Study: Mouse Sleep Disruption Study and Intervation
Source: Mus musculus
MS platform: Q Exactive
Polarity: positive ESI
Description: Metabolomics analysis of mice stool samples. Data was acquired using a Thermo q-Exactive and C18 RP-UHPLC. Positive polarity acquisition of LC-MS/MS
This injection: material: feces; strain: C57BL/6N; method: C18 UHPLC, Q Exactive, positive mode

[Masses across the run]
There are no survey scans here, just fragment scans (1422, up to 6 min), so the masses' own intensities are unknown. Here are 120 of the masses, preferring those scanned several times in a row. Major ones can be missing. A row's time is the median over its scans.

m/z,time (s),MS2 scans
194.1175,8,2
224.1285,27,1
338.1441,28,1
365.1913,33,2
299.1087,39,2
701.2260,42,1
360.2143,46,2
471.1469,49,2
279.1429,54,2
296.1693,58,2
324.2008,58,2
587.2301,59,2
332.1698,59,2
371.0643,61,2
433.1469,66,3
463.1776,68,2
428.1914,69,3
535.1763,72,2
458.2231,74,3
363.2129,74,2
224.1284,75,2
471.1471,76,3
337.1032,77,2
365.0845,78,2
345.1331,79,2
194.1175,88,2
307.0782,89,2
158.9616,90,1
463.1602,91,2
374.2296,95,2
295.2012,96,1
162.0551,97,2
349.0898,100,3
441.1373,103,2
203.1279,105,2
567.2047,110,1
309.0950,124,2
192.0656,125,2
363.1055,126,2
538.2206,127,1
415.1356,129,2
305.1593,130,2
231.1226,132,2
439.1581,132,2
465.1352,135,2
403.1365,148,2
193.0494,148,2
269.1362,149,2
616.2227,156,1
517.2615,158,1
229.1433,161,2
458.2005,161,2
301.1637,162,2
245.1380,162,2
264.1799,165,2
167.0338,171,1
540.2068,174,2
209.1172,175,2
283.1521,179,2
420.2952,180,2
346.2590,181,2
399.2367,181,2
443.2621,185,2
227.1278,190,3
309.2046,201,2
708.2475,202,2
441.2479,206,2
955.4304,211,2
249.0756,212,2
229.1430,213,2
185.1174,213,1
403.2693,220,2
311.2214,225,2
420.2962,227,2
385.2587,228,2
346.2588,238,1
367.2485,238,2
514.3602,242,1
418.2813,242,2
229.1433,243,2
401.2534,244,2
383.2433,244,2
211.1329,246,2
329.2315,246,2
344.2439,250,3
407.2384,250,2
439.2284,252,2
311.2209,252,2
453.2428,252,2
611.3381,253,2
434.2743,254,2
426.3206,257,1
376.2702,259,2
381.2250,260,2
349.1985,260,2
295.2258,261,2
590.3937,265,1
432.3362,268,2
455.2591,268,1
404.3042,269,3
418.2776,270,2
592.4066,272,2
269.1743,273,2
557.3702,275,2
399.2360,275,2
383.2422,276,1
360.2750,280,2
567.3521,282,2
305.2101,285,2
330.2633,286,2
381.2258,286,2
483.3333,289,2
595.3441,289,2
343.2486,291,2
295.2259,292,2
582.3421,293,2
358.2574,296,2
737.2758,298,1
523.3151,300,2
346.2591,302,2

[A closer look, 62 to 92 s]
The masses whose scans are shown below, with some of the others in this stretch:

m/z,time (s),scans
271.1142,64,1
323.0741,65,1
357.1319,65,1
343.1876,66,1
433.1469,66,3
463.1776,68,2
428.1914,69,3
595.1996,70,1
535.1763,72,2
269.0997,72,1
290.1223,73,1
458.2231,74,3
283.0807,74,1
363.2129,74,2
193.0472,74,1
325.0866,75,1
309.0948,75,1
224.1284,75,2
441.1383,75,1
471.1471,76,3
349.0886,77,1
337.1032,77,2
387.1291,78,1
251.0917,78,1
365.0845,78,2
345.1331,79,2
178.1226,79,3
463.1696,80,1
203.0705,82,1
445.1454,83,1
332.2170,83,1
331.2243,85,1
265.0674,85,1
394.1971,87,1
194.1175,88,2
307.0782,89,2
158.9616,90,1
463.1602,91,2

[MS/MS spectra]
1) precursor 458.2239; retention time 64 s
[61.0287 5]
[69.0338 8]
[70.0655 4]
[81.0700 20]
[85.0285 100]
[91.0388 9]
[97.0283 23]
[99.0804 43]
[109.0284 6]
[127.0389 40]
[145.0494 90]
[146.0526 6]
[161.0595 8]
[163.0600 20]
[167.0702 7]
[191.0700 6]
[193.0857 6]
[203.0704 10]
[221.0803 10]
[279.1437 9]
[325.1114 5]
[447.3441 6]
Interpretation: Likely formula C18H32O12 ([M+NH4]+, ion C18H36NO12+).
Fragment ions:
- 61.0287 C2H5O2+
- 69.0338 C4H5O+
- 81.0700 C6H9+
- 85.0285 C4H5O2+
- 91.0388 C3H7O3+
- 97.0283 C5H5O2+
- 99.0804 C6H11O+
- 109.0284 C6H5O2+
- 127.0389 C6H7O3+
- 145.0494 C6H9O4+
- 161.0595 C10H9O2+
- 163.0600 C6H11O5+
- 167.0702 C9H11O3+
- 191.0700 C11H11O3+
- 193.0857 C11H13O3+
- 203.0704 C12H11O3+
- 221.0803 C12H13O4+
- 279.1437 C12H23O7+
- 325.1114 C12H21O10+

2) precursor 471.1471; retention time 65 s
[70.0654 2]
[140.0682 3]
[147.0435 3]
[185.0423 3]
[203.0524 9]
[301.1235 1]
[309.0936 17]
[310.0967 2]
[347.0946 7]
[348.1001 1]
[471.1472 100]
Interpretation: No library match. No confident formula. Neutral losses: C6H10O5 to 309.0936, C12H20O10 to 147.0435. Low-mass fragments fit 70.0654 C4H8N+.

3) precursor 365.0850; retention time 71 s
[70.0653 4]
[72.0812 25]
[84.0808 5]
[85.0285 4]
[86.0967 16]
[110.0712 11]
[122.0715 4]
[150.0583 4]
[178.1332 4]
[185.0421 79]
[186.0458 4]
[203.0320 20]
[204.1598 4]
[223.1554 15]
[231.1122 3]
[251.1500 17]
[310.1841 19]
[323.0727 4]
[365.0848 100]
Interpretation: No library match. No confident formula. Neutral losses: C6H10O5 to 203.0320. Low-mass fragments fit 86.0967 C5H12N+, 84.0808 C5H10N+, 72.0812 C4H10N+, 70.0653 C4H8N+.

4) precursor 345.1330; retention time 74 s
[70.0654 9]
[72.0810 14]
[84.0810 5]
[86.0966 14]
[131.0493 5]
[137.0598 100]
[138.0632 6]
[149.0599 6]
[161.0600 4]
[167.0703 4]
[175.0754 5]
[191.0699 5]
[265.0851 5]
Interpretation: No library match. No confident formula. Low-mass fragments fit 86.0966 C5H12N+, 72.0810 C4H10N+, 70.0654 C4H8N+.

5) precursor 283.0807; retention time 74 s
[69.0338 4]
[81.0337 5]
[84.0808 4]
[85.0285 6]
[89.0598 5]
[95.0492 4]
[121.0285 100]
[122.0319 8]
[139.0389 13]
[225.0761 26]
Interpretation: Composition C13H15O7+; not identified further.
Fragment ions:
- 69.0338 C4H5O+
- 81.0337 C5H5O+
- 85.0285 C4H5O2+
- 89.0598 C4H9O2+
- 95.0492 C6H7O+
- 121.0285 C7H5O2+
- 139.0389 C7H7O3+
- 225.0761 C11H13O5+ loss of C2H2O2

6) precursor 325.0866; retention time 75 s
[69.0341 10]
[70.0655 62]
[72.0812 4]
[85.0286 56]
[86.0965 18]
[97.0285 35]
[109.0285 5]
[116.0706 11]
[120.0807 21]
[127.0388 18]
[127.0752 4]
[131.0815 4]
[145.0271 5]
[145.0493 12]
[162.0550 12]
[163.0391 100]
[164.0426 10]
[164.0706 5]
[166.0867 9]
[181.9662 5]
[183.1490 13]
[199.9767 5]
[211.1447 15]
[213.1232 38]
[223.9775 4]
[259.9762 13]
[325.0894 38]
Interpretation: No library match. No confident formula. Low-mass fragments fit 120.0807 C8H10N+, 116.0706 C5H10NO2+, 86.0965 C5H12N+, 85.0286 C4H5O2+, 70.0655 C4H8N+, 69.0341 C4H5O+.

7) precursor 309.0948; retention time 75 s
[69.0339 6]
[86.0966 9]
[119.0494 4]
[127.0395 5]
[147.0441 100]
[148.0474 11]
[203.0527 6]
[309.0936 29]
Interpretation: Composition C15H17O7+; not identified further.
Fragment ions:
- 69.0339 C4H5O+
- 119.0494 C8H7O+
- 127.0395 C6H7O3+
- 147.0441 C9H7O2+
- 309.0936 C15H17O7+ (precursor)

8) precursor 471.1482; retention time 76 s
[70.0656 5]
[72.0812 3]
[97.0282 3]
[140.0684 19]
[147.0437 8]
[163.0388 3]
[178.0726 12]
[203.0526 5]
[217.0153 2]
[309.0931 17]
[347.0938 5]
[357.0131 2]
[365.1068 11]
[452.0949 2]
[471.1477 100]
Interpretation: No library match. No confident formula. Neutral losses: C12H20O10 to 147.0437. Low-mass fragments fit 72.0812 C4H10N+, 70.0656 C4H8N+.

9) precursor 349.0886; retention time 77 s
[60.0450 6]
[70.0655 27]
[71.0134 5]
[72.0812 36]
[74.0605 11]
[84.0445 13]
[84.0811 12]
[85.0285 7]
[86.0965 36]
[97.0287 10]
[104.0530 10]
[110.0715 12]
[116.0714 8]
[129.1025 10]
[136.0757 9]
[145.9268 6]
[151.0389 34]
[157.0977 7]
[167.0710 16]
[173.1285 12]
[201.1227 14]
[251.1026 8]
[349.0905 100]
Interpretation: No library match. Candidate ion formulas, none certain: C13H21N2O5S2+, score 0.20; C12H17N2O10+, score 0.11. Low-mass fragments fit 167.0710 C9H11O3+, 129.1025 C6H13N2O+, 116.0714 C5H10NO2+, 97.0287 C5H5O2+, 86.0965 C5H12N+, 85.0285 C4H5O2+, 84.0811 C5H10N+, 84.0445 C4H6NO+, 74.0605 C3H8NO+, 72.0812 C4H10N+, 71.0134 C3H3O2+, 70.0655 C4H8N+, 60.0450 C2H6NO+.

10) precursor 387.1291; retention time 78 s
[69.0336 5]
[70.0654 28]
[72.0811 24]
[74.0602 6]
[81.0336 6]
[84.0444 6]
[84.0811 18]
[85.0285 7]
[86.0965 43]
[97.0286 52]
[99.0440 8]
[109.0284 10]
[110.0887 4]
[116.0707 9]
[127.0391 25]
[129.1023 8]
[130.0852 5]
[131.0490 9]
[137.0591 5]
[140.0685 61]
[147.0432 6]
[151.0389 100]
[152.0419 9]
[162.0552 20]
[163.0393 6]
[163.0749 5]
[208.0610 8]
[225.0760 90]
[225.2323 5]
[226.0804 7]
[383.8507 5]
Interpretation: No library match. Candidate ion formulas, none certain: C18H19N4O6+, score 0.26. Neutral losses: C6H10O5 to 225.0760. Low-mass fragments fit 116.0707 C5H10NO2+, 86.0965 C5H12N+, 85.0285 C4H5O2+, 84.0811 C5H10N+, 84.0444 C4H6NO+, 74.0602 C3H8NO+, 72.0811 C4H10N+, 70.0654 C4H8N+.

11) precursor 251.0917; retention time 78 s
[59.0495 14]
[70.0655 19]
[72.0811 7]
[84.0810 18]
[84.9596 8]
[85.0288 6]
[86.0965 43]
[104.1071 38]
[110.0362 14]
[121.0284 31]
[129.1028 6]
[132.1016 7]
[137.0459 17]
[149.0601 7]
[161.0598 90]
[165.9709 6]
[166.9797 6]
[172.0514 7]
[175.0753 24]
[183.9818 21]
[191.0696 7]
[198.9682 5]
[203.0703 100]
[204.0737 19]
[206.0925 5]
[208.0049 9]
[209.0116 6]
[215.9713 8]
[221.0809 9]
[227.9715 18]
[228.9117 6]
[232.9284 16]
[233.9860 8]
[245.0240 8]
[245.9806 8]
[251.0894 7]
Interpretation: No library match. No confident formula. Low-mass fragments fit 129.1028 C6H13N2O+, 104.1071 C5H14NO+, 86.0965 C5H12N+, 85.0288 C4H5O2+, 84.0810 C5H10N+, 72.0811 C4H10N+, 70.0655 C4H8N+, 59.0495 C3H7O+.

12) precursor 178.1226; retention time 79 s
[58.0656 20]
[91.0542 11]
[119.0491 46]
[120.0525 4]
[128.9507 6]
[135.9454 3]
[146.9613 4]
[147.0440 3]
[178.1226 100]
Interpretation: [M]+ of C11H16NO, probably trimethyl(phenacyl)azanium, C[N+](C)(C)CC(=O)c1ccccc1.
Fragment ions:
- 58.0656 C3H8N+ dimethyliminium
- 91.0542 C7H7+ loss of C4H9NO
- 119.0491 C8H7O+ from *CC(=O)c1ccccc1
- 178.1226 C11H16NO+ (precursor)
Structure candidates for C11H16NO [M]+, most likely first:
- trimethyl(phenacyl)azanium, C[N+](C)(C)CC(=O)c1ccccc1 (0.76)
- other (0.24)

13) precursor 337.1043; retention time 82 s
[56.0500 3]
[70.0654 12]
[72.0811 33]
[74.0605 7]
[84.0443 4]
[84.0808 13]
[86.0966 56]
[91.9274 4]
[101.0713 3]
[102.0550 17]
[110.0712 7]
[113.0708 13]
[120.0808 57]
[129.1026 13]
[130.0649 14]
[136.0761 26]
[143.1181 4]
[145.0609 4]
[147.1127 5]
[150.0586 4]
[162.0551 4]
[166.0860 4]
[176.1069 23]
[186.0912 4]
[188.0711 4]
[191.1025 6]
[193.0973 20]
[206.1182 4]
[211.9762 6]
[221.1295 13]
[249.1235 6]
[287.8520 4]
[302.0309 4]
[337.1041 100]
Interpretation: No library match. No confident formula. Low-mass fragments fit 147.1127 C6H15N2O2+, 143.1181 C7H15N2O+, 136.0761 C8H10NO+, 130.0649 C9H8N+, 129.1026 C6H13N2O+, 120.0808 C8H10N+, 113.0708 C5H9N2O+, 102.0550 C4H8NO2+, 101.0713 C4H9N2O+, 86.0966 C5H12N+, 84.0808 C5H10N+, 84.0443 C4H6NO+, 74.0605 C3H8NO+, 72.0811 C4H10N+, 70.0654 C4H8N+, 56.0500 C3H6N+.

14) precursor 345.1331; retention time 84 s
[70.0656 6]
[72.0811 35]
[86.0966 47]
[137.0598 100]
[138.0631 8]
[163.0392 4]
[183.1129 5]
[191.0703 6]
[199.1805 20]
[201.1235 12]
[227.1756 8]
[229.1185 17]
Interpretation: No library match. No confident formula. Low-mass fragments fit 86.0966 C5H12N+, 72.0811 C4H10N+, 70.0656 C4H8N+.

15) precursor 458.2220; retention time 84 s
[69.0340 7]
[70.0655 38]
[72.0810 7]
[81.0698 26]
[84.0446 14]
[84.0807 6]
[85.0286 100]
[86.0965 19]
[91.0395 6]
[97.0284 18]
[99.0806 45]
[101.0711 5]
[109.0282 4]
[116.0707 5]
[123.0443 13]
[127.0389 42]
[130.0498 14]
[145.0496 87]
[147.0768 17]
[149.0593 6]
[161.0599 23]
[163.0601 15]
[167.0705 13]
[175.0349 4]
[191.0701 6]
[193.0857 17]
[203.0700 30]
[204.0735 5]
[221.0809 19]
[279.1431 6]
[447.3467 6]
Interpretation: Composition C18H36NO12+; not identified further.
Fragment ions:
- 69.0340 C4H5O+
- 81.0698 C6H9+
- 85.0286 C4H5O2+
- 91.0395 C3H7O3+
- 97.0284 C5H5O2+
- 99.0806 C6H11O+
- 109.0282 C6H5O2+
- 123.0443 C7H7O2+
- 127.0389 C6H7O3+
- 145.0496 C6H9O4+
- 149.0593 C9H9O2+
- 161.0599 C10H9O2+
- 163.0601 C6H11O5+
- 167.0705 C9H11O3+
- 191.0701 C11H11O3+
- 193.0857 C11H13O3+
- 203.0700 C12H11O3+
- 221.0809 C12H13O4+
- 279.1431 C12H23O7+

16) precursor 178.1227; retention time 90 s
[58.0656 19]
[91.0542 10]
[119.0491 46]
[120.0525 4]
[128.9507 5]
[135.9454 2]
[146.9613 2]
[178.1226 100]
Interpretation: [M]+ of C11H16NO, probably trimethyl(phenacyl)azanium, C[N+](C)(C)CC(=O)c1ccccc1.
Fragment ions:
- 58.0656 C3H8N+ dimethyliminium
- 91.0542 C7H7+ loss of C4H9NO
- 119.0491 C8H7O+ from *CC(=O)c1ccccc1
- 178.1226 C11H16NO+ (precursor)
Structure candidates for C11H16NO [M]+, most likely first:
- trimethyl(phenacyl)azanium, C[N+](C)(C)CC(=O)c1ccccc1 (0.76)
- other (0.24)

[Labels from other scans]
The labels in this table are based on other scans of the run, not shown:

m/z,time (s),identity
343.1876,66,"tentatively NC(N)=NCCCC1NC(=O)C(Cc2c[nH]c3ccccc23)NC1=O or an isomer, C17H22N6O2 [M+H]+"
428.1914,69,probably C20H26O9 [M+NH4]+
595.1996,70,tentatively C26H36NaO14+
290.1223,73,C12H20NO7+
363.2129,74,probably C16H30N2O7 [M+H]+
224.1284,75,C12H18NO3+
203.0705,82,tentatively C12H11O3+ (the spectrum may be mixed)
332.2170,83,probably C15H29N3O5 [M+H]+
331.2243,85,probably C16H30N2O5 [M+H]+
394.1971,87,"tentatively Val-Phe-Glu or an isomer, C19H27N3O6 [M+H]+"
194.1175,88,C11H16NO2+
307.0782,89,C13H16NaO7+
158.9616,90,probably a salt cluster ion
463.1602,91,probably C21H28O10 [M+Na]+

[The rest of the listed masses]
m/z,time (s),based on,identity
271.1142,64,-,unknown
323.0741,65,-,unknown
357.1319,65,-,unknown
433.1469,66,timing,probably [M+Na]+ of the molecule that gives 428.1914 (C20H26O9)
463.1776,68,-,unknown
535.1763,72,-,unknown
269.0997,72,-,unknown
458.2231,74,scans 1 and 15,probably C18H32O12 [M+NH4]+
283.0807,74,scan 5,C13H15O7+
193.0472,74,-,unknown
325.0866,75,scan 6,unknown
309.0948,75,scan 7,C15H17O7+
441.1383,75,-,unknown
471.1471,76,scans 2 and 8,unknown
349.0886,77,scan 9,unknown
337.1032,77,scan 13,unknown
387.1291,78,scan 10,unknown
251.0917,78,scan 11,unknown
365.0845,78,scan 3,unknown
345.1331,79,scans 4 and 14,unknown
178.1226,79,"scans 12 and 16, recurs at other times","likely trimethyl(phenacyl)azanium, C11H16NO [M]+ (perhaps background, or a peak's tail)"
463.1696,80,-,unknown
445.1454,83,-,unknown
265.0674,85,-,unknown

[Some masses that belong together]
- At 69 s, 2 masses probably come from one molecule, C20H26O9: 428.1914 [M+NH4]+ and 433.1469 [M+Na]+.